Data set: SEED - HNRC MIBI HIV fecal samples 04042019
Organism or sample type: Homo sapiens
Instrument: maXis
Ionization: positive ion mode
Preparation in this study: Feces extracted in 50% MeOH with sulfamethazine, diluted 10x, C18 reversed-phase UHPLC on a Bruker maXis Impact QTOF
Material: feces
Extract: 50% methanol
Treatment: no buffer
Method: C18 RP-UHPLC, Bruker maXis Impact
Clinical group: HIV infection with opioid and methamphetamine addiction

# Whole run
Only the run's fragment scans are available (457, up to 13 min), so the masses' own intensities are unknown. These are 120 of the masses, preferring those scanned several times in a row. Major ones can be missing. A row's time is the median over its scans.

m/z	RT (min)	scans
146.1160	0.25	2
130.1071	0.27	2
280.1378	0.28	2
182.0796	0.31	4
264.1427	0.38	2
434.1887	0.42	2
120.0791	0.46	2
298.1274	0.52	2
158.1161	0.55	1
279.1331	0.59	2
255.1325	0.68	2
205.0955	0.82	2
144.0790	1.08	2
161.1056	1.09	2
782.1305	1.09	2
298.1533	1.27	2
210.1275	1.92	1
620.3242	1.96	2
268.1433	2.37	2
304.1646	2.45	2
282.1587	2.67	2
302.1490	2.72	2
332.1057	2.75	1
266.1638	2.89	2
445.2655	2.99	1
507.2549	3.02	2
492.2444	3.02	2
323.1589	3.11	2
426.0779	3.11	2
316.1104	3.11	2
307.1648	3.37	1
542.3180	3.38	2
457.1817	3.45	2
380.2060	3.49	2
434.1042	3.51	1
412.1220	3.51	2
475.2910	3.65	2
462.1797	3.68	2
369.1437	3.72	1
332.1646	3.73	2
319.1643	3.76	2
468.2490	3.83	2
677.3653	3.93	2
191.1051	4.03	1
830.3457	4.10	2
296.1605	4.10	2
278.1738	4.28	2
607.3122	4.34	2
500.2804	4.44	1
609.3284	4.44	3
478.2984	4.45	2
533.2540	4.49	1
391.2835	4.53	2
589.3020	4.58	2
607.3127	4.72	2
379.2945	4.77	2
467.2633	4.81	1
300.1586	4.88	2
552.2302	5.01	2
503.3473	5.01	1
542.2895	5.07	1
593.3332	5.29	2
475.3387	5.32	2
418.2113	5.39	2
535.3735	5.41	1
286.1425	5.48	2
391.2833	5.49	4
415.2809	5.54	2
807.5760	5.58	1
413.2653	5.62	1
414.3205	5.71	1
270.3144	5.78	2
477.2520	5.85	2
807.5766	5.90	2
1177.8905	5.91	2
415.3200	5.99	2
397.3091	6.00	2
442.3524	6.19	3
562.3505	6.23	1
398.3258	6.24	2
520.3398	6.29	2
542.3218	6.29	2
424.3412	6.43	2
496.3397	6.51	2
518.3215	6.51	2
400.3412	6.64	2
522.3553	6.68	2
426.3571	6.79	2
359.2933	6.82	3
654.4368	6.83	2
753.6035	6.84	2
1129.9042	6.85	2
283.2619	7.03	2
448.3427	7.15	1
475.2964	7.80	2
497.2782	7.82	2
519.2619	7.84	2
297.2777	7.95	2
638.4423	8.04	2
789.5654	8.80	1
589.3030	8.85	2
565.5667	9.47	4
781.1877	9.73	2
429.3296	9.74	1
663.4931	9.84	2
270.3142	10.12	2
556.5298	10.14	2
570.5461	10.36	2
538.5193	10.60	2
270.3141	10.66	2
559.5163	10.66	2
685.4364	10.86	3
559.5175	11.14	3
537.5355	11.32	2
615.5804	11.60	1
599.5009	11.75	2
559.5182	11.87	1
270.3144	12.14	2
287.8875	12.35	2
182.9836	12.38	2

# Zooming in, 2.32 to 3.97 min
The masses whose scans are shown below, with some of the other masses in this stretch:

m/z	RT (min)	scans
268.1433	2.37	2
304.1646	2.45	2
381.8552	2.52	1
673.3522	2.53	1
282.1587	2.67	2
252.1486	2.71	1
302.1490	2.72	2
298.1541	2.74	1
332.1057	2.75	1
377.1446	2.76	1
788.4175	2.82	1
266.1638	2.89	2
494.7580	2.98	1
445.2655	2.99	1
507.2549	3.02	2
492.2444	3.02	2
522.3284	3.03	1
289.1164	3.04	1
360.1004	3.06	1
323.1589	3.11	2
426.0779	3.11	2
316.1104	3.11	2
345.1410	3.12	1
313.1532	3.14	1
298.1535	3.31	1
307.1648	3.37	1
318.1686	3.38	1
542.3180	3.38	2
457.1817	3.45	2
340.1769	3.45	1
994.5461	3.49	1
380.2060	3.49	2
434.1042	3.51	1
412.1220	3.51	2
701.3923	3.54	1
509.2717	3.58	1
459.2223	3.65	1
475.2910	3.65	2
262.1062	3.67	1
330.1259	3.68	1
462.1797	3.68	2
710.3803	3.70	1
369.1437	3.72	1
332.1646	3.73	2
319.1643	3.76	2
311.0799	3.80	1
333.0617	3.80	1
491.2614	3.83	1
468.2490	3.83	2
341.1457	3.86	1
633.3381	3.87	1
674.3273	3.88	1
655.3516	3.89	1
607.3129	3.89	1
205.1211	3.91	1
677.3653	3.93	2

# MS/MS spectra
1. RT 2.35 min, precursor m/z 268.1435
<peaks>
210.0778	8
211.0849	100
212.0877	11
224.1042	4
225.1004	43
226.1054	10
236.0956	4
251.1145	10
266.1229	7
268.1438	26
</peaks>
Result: Ion C16H18N3O+, likely [M+H]+ of C16H17N3O; structure open.
Chance of each structure for C16H17N3O [M+H]+: Oc1cnc2c(c1)Cc1ccccc1C1CNCCN21 (in silico): 17%; not listed: 83%
Fragment ions: 211.0849 = C13H11N2O+; 224.1042 = C15H14NO+; 225.1004 = C14H13N2O+; 251.1145 = C16H15N2O+; 268.1438 = precursor

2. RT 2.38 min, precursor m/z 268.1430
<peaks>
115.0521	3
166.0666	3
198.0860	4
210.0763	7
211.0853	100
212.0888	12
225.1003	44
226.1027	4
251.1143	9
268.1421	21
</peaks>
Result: Ion C16H18N3O+, likely [M+H]+ of C16H17N3O; structure open.
Chance of each structure for C16H17N3O [M+H]+: Oc1cnc2c(c1)Cc1ccccc1C1CNCCN21 (in silico): 17%; not listed: 83%
Fragment ions: 211.0853 = C13H11N2O+; 225.1003 = C14H13N2O+; 251.1143 = C16H15N2O+; 268.1421 = precursor

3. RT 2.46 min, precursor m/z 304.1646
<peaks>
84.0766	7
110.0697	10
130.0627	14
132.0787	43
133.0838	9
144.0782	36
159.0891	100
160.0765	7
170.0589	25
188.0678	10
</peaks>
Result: Tentatively tryptophylvaline, CC(C)C(NC(=O)C(N)Cc1c[nH]c2ccccc12)C(=O)O or a related isomer (C16H21N3O3, [M+H]+). Class: Carboxylic acids and derivatives.
Fragment ions: 110.0697 = C5H8N3+; 130.0627 = C9H8N+; 132.0787 = C9H10N+; 144.0782 = C10H10N+; 159.0891 = C10H11N2+; 170.0589 = C11H8NO+; 188.0678 = C11H10NO2+

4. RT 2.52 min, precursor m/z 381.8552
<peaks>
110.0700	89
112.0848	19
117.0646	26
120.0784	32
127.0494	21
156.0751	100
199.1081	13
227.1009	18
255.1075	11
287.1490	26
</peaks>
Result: Formula: undetermined. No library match.

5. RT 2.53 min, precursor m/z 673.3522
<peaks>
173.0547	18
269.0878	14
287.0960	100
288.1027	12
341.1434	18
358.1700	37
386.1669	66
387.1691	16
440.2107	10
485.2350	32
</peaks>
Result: Tentative composition C28H49N8O11+.
Chance of each structure for C28H48N8O11 [M+H]+: CC(NC(=O)C(NC(=O)C(NC(=O)C(NC(=O)C(CC(N)=O)NC(=O)CNC(=O)C(N)CC(=O)O)C(C)C)C(C)C)C(C)C)C(=O)O (in silico): 15%; not listed: 85%

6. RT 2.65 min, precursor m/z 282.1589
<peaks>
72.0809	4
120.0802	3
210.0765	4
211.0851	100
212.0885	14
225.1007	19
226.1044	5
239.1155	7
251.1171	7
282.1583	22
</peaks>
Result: Neutral formula C17H19N3O ([M+H]+); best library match 8-Hydroxy Mirtazapine, SMILES CN1CCN2c3ncc(O)cc3Cc3ccccc3C2C1. Regioisomers cannot be ruled out by MS2.
Fragment ions: 211.0851 = C13H11N2O+; 225.1007 = C14H13N2O+; 239.1155 = C15H15N2O+; 251.1171 = C16H15N2O+; 282.1583 = precursor

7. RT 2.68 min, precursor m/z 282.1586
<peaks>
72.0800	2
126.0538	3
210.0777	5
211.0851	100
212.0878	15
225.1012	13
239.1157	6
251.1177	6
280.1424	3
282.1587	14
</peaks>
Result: Neutral formula C17H19N3O ([M+H]+); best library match 8-Hydroxy Mirtazapine, SMILES CN1CCN2c3ncc(O)cc3Cc3ccccc3C2C1.
Fragment ions: 211.0851 = C13H11N2O+; 225.1012 = C14H13N2O+; 239.1157 = C15H15N2O+; 251.1177 = C16H15N2O+; 282.1587 = precursor

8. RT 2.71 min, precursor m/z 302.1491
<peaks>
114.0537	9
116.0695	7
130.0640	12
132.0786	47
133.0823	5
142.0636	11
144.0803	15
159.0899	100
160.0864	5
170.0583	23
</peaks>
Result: [M+H]+ of C16H19N3O3. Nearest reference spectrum trp-pro, NC(Cc1c[nH]c2ccccc12)C(=O)N1CCCC1C(=O)O; the fit is partial, so an isomer is as likely.
Fragment ions: 132.0786 = C9H10N+; 144.0803 = C10H10N+; 159.0899 = C10H11N2+; 170.0583 = C11H8NO+

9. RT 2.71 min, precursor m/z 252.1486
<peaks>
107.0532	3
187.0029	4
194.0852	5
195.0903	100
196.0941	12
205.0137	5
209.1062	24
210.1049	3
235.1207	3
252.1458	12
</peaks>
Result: Candidate ion formulas, none certain: C16H18N3+, score 0.91. If right, neutral C16H17N3, [M+H]+. Assuming C16H18N3+: fragment formulas: 209.1062 C14H13N2+, 195.0903 C13H11N2+. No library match.

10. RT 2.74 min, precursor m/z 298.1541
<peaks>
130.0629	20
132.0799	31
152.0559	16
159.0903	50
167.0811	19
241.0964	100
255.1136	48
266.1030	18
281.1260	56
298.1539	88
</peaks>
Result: Ion C17H20N3O2+, likely [M+H]+ of C17H19N3O2; structure open.
Fragment ions: 130.0629 = C9H8N+; 132.0799 = C9H10N+; 159.0903 = C10H11N2+; 167.0811 = C8H11N2O2+; 241.0964 = C14H13N2O2+; 281.1260 = C17H17N2O2+; 298.1539 = precursor

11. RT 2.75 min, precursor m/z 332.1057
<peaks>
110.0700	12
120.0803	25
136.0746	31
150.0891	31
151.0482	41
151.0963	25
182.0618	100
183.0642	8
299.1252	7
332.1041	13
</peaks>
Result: Ion C16H18N3O3S+, likely [M+H]+ of C16H17N3O3S; structure open. Class: Benzimidazoles.
Fragment ions: 110.0700 = C5H8N3+; 120.0803 = C8H10N+; 136.0746 = C8H10NO+; 150.0891 = C9H12NO+; 151.0482 = C7H7N2O2+; 182.0618 = C9H12NOS+; 332.1041 = precursor

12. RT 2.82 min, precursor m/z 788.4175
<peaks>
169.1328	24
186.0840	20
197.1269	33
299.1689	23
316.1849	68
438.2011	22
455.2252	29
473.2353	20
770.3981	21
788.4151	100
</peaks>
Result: Neutral losses: H2O to 770.3981. Formula: undetermined. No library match.

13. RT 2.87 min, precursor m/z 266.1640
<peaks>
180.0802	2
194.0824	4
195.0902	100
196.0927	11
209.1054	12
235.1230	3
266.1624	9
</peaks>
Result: [M+H]+ of Mirtazapine (C17H19N3); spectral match. CN1CCN2c3ncccc3Cc3ccccc3C2C1.
Fragment ions: 180.0802 = C13H10N+; 195.0902 = C13H11N2+; 209.1054 = C14H13N2+; 266.1624 = precursor

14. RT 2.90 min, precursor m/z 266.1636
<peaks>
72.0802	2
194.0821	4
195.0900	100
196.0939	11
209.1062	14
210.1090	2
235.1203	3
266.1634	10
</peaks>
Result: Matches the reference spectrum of Mirtazapine. Formula C17H19N3, ion [M+H]+, structure c12ccccc1C1CN(C)CCN1c1ncccc1C2.
Fragment ions: 195.0900 = C13H11N2+; 209.1062 = C14H13N2+; 235.1203 = C16H15N2+; 266.1634 = precursor

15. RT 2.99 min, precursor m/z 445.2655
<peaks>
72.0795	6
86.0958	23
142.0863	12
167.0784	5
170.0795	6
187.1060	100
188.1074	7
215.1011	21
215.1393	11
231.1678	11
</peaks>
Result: Ion C20H37N4O7+, likely [M+H]+ of C20H36N4O7; structure open.
Chance of each structure for C20H36N4O7 [M+H]+: CC(C)CC(NC(=O)C(NC(=O)C(N)CC(=O)O)C(C)C)C(=O)NC(C(=O)O)C(C)C (in silico): 16%; CCC(C)C(NC(=O)C(NC(=O)C(N)CC(=O)O)C(C)C)C(=O)NC(C(=O)O)C(C)C (in silico): 5%; not listed: 79%
Fragment ions: 72.0795 = C4H10N+; 86.0958 = C5H12N+; 142.0863 = C7H12NO2+; 170.0795 = C8H12NO3+; 187.1060 = C8H15N2O3+; 215.1011 = C9H15N2O4+; 231.1678 = C11H23N2O3+

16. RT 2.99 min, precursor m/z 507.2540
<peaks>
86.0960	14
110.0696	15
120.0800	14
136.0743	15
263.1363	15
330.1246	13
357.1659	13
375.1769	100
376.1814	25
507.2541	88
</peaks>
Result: By mass alone: 120.0800 C8H10N+, 86.0960 C5H12N+. Formula: undetermined. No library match.

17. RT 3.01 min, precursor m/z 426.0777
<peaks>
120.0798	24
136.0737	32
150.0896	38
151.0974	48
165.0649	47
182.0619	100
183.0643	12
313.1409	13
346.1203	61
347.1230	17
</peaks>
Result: Ion C17H20N3O6S2+, likely [M+H]+ of C17H19N3O6S2; structure open.
Fragment ions: 120.0798 = C8H10N+; 136.0737 = C8H10NO+; 150.0896 = C9H12NO+; 165.0649 = C8H9N2O2+; 182.0619 = C9H12NOS+; 346.1203 = C17H20N3O3S+

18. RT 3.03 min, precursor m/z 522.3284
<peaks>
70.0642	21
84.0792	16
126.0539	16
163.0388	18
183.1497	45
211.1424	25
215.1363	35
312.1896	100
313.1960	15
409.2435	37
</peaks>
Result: By mass alone: 84.0792 C5H10N+, 70.0642 C4H8N+. Formula: undetermined. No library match.

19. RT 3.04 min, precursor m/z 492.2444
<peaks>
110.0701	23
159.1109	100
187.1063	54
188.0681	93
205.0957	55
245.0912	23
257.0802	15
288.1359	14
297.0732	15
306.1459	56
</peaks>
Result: Ion C23H34N5O7+, likely [M+H]+ of C23H33N5O7; structure open.
Chance of each structure for C23H33N5O7 [M+H]+: CC(C)C(NC(=O)C(N)CO)C(=O)NC(C(=O)NC(Cc1c[nH]c2ccccc12)C(=O)O)C(C)O (in silico): 21%; not listed: 79%
Fragment ions: 110.0701 = C5H8N3+; 159.1109 = C7H15N2O2+; 187.1063 = C8H15N2O3+; 188.0681 = C11H10NO2+; 205.0957 = C11H13N2O2+; 245.0912 = C13H13N2O3+; 288.1359 = C20H18NO+; 306.1459 = C20H20NO2+

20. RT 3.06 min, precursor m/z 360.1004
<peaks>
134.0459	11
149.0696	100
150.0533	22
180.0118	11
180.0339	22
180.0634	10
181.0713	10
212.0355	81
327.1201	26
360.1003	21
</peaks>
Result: [M+H]+, C17H17N3O4S, COc1ccc2[nH]c(SCc3ncc(C(=O)O)c(OC)c3C)nc2c1, Omeprazole sulfide 5-carboxylic acid [level 2] A positional isomer or stereoisomer could give the same spectrum.
Fragment ions: 149.0696 = C8H9N2O+ (piece *c1nc2cc(OC)ccc2[nH]1); 150.0533 = C8H8NO2+; 180.0634 = C9H10NO3+ (piece *Cc1ncc(C(=O)O)c(OC)c1C); 212.0355 = C9H10NO3S+ (piece *SCc1ncc(C(=O)O)c(OC)c1C); 360.1003 = precursor

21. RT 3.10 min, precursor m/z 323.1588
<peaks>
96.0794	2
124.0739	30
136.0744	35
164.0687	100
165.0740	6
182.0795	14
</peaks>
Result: Tentative composition C16H23N2O5+.
Fragment ions: 124.0739 = C7H10NO+; 136.0744 = C8H10NO+; 164.0687 = C9H10NO2+; 182.0795 = C9H12NO3+

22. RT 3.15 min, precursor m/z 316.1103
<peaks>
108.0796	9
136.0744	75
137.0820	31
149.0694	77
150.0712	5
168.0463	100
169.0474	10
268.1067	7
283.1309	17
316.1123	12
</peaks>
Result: Level 2: Omeprazole 4-desmethylthioether | C16H17N3O2S | [M+H]+ | COc1ccc2[nH]c(SCc3[nH]cc(C)c(=O)c3C)nc2c1.
Fragment ions: 108.0796 = C7H10N+; 136.0744 = C8H10NO+ (piece *Cc1[nH]cc(C)c(=O)c1C); 149.0694 = C8H9N2O+ (piece *c1nc2cc(OC)ccc2[nH]1); 168.0463 = C8H10NOS+ (piece *SCc1[nH]cc(C)c(=O)c1C); 268.1067 = C15H14N3O2+

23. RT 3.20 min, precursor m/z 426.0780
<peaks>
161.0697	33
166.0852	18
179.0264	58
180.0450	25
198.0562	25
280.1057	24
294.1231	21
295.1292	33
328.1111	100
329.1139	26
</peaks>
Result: Ion C17H20N3O6S2+, likely [M+H]+ of C17H19N3O6S2; structure open.
Fragment ions: 161.0697 = C9H9N2O+; 166.0852 = C9H12NO2+; 179.0264 = C8H7N2OS+; 180.0450 = C9H10NOS+; 198.0562 = C9H12NO2S+; 280.1057 = C16H14N3O2+; 294.1231 = C14H20N3O2S+; 328.1111 = C17H18N3O2S+

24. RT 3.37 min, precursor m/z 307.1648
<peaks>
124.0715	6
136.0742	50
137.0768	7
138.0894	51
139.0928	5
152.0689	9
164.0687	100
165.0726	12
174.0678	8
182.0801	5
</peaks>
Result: Ion formula C16H23N2O4+; adduct and structure open.
Fragment ions: 136.0742 = C8H10NO+; 138.0894 = C8H12NO+; 152.0689 = C8H10NO2+; 164.0687 = C9H10NO2+; 182.0801 = C9H12NO3+

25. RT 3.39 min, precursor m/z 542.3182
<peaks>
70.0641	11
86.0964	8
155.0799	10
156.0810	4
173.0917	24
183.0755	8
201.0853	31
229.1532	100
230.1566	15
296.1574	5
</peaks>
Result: Ion C25H44N5O8+, likely [M+H]+ of C25H43N5O8; structure open.
Fragment ions: 70.0641 = C4H8N+; 86.0964 = C5H12N+; 155.0799 = C7H11N2O2+; 173.0917 = C7H13N2O3+; 183.0755 = C8H11N2O3+; 201.0853 = C8H13N2O4+; 229.1532 = C11H21N2O3+; 296.1574 = C14H22N3O4+

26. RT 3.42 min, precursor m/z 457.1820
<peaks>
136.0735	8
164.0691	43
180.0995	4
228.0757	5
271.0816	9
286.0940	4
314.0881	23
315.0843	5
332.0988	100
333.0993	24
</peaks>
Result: Formula: undetermined. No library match.

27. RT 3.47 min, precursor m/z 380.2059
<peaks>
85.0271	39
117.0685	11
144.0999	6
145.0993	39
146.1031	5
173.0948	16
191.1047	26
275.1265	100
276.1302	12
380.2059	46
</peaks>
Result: Ion formula C20H30NO6+; adduct and structure open.
Fragment ions: 85.0271 = C4H5O2+; 117.0685 = C9H9+; 144.0999 = C7H14NO2+; 145.0993 = C11H13+; 173.0948 = C12H13O+; 191.1047 = C12H15O2+; 275.1265 = C16H19O4+; 380.2059 = precursor

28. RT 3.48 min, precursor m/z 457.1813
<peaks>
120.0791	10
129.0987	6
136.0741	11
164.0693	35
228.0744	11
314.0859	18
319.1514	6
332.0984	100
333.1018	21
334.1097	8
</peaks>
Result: Formula: undetermined. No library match.

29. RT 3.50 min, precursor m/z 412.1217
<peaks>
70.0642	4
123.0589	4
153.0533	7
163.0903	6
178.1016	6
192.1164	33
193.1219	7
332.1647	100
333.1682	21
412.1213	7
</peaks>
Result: Ion C19H23FNO6S+, likely [M+H]+ of C19H22FNO6S; structure open. Class: Carboxylic acids and derivatives.
Chance of each structure for C19H22FNO6S [M+H]+: COc1cc(OCC2CNCCC2c2ccc(F)cc2)ccc1OS(=O)(=O)O: 21%; COc1ccc(OCC2CNCCC2c2ccc(F)cc2)cc1OS(=O)(=O)O (in silico): 4%; COc1cc(OS(=O)(=O)O)ccc1OCC1CNCCC1c1ccc(F)cc1 (in silico): 3%; not listed: 72%
Fragment ions: 70.0642 = C4H8N+; 123.0589 = C8H8F+; 163.0903 = C11H12F+; 178.1016 = C11H13FN+; 192.1164 = C12H15FN+; 332.1647 = C19H23FNO3+; 412.1213 = precursor

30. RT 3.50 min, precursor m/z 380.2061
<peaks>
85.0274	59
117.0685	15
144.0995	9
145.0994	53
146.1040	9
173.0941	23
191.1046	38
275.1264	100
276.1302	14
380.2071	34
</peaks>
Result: Ion formula C20H30NO6+; adduct and structure open.
Fragment ions: 85.0274 = C4H5O2+; 117.0685 = C9H9+; 144.0995 = C7H14NO2+; 145.0994 = C11H13+; 173.0941 = C12H13O+; 191.1046 = C12H15O2+; 275.1264 = C16H19O4+; 380.2071 = precursor

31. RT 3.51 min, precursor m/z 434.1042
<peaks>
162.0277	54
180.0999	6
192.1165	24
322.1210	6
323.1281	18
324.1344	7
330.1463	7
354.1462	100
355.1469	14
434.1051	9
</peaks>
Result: Elutes with scan 29, and the two masses fit one molecule, C19H22FNO6S, as [M+H]+ there and [M+Na]+ here. So this ion is probably C19H22FNNaO6S+.
Fragment ions: 192.1165 = C12H15FN+; 354.1462 = C19H22FNNaO3+; 434.1051 = precursor

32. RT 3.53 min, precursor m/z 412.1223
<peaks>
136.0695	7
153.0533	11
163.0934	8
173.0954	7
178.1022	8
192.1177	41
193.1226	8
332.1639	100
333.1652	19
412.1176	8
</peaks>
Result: Ion C19H23FNO6S+, likely [M+H]+ of C19H22FNO6S; structure open.
Chance of each structure for C19H22FNO6S [M+H]+: COc1cc(OCC2CNCCC2c2ccc(F)cc2)ccc1OS(=O)(=O)O: 20%; COc1ccc(OCC2CNCCC2c2ccc(F)cc2)cc1OS(=O)(=O)O (in silico): 4%; COc1cc(OS(=O)(=O)O)ccc1OCC1CNCCC1c1ccc(F)cc1 (in silico): 3%; not listed: 73%
Fragment ions: 178.1022 = C11H13FN+; 192.1177 = C12H15FN+; 332.1639 = C19H23FNO3+; 412.1176 = precursor

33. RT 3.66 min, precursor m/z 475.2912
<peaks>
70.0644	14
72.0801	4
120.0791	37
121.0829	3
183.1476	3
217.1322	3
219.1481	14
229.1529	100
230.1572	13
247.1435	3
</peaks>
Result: Ion formula C25H39N4O5+; adduct and structure open.
Fragment ions: 70.0644 = C4H8N+; 72.0801 = C4H10N+; 120.0791 = C8H10N+; 219.1481 = C13H19N2O+; 229.1529 = C11H21N2O3+

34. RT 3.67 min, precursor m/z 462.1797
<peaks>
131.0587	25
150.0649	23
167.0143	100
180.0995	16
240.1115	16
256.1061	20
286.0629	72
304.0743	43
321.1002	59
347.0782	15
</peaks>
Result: Ion C21H28N5O5S+, likely [M+H]+ of C21H27N5O5S; structure open. Class: Benzene and substituted derivatives.
Chance of each structure for C21H27N5O5S [M+H]+: 4-trans-Hydroxyglipizide, Cc1cnc(C(=O)NCCc2ccc(S(=O)(=O)NC(=O)NC3CCC(O)CC3)cc2)cn1: 48%; 3-cis-Hydroxyglipizide, Cc1cnc(C(=O)NCCc2ccc(S(=O)(=O)NC(=O)NC3CCCC(O)C3)cc2)cn1: 16%; not listed: 36%
Fragment ions: 131.0587 = C8H7N2+; 150.0649 = C7H8N3O+; 167.0143 = C8H7O2S+; 180.0995 = C10H14NO2+; 286.0629 = C14H12N3O2S+; 347.0782 = C15H15N4O4S+

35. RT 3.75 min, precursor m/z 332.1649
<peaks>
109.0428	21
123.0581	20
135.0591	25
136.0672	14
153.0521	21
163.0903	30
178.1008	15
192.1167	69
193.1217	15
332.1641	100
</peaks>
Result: [M+H]+ of C19H22FNO3; best candidate, uncertain: COc1cc(OCC2CNCCC2c2ccc(F)cc2)ccc1O.
Chance of each structure for C19H22FNO3 [M+H]+: COc1cc(OCC2CNCCC2c2ccc(F)cc2)ccc1O: 60%; COc1ccc(OCC2CNCCC2c2ccc(F)cc2)cc1O: 13%; not listed: 27%
Fragment ions: 109.0428 = C7H6F+; 123.0581 = C8H8F+; 135.0591 = C9H8F+; 153.0521 = C8H9O3+; 163.0903 = C11H12F+; 178.1008 = C11H13FN+; 192.1167 = C12H15FN+; 332.1641 = precursor

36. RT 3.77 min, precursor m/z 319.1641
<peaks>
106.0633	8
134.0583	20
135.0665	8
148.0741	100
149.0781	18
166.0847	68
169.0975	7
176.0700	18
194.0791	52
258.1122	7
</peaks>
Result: Ion C17H23N2O4+, likely [M+H]+ of C17H22N2O4; structure open.
Fragment ions: 106.0633 = C7H8N+; 134.0583 = C8H8NO+; 148.0741 = C9H10NO+; 166.0847 = C9H12NO2+; 176.0700 = C10H10NO2+; 194.0791 = C10H12NO3+; 258.1122 = C15H16NO3+

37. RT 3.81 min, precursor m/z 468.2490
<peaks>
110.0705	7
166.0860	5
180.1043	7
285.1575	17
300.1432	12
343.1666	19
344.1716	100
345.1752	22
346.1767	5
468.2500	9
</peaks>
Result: Tentative composition C26H34N3O5+. A better scan would help confirm this.
Fragment ions: 110.0705 = C5H8N3+; 166.0860 = C9H12NO2+; 285.1575 = C17H21N2O2+; 343.1666 = C24H23O2+; 468.2500 = precursor

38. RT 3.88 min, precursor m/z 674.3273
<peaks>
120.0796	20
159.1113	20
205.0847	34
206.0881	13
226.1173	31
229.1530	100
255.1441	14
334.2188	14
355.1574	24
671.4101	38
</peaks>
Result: By mass alone: 120.0796 C8H10N+. Formula: undetermined. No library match.

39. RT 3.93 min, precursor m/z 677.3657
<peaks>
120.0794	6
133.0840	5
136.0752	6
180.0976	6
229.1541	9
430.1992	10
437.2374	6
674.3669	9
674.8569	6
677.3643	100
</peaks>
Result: By mass alone: 120.0794 C8H10N+. Formula: undetermined. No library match.

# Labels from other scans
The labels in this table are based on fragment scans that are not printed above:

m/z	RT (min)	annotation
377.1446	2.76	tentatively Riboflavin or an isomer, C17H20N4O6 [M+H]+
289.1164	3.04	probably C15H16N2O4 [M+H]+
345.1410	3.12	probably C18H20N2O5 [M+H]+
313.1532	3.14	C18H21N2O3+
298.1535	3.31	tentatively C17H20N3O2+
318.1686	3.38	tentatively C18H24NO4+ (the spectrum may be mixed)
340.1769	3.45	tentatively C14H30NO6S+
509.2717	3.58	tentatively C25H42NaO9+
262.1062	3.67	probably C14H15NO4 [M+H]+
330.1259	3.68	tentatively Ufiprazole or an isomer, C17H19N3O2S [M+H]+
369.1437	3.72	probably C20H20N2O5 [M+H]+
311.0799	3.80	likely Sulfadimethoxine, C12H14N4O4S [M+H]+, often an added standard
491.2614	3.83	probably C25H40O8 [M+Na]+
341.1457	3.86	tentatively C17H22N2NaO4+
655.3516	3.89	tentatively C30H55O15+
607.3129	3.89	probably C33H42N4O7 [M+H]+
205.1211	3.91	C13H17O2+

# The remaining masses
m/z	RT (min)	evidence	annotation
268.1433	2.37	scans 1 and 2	probably C16H17N3O [M+H]+
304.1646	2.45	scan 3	tentatively tryptophylvaline or an isomer, C16H21N3O3 [M+H]+
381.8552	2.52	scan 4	no label
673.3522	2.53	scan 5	tentatively C28H49N8O11+
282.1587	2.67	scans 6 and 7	putatively 8-Hydroxy Mirtazapine, C17H19N3O [M+H]+
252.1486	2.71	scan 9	no label
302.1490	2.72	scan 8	tentatively trp-pro or an isomer, C16H19N3O3 [M+H]+
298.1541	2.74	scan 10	probably C17H19N3O2 [M+H]+
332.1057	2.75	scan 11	probably C16H17N3O3S [M+H]+
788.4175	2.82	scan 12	no label
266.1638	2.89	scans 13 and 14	putatively Mirtazapine, C17H19N3 [M+H]+
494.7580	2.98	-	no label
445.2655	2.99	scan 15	probably C20H36N4O7 [M+H]+
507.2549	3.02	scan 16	no label
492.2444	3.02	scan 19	probably C23H33N5O7 [M+H]+
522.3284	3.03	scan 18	no label
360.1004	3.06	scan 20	putatively Omeprazole sulfide 5-carboxylic acid, C17H17N3O4S [M+H]+
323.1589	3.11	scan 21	tentatively C16H23N2O5+
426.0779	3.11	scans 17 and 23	probably C17H19N3O6S2 [M+H]+
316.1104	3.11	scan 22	putatively Omeprazole 4-desmethylthioether, C16H17N3O2S [M+H]+
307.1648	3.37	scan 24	C16H23N2O4+
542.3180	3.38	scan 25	probably C25H43N5O8 [M+H]+
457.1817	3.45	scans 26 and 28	no label
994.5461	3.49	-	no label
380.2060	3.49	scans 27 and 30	C20H30NO6+
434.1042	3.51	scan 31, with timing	probably [M+Na]+ of the molecule that gives 412.1220 (C19H22FNO6S)
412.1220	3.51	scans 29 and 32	probably C19H22FNO6S [M+H]+
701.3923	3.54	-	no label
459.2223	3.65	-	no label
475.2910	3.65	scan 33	C25H39N4O5+
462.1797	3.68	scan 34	probably C21H27N5O5S [M+H]+
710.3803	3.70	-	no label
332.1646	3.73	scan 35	tentatively COc1cc(OCC2CNCCC2c2ccc(F)cc2)ccc1O, C19H22FNO3 [M+H]+
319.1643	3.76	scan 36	probably C17H22N2O4 [M+H]+
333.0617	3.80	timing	probably [M+Na]+ of the molecule that gives 311.0799 (likely Sulfadimethoxine), often an added standard
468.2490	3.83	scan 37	tentatively C26H34N3O5+
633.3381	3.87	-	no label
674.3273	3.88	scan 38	no label
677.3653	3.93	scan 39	no label

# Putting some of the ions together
- At 3.51 min, 2 masses probably come from one molecule, C19H22FNO6S: 412.1220 [M+H]+ and 434.1042 [M+Na]+.
- At 3.80 min, 2 masses probably come from one molecule, likely Sulfadimethoxine (C12H14N4O4S), often an added standard: 311.0799 [M+H]+ and 333.0617 [M+Na]+.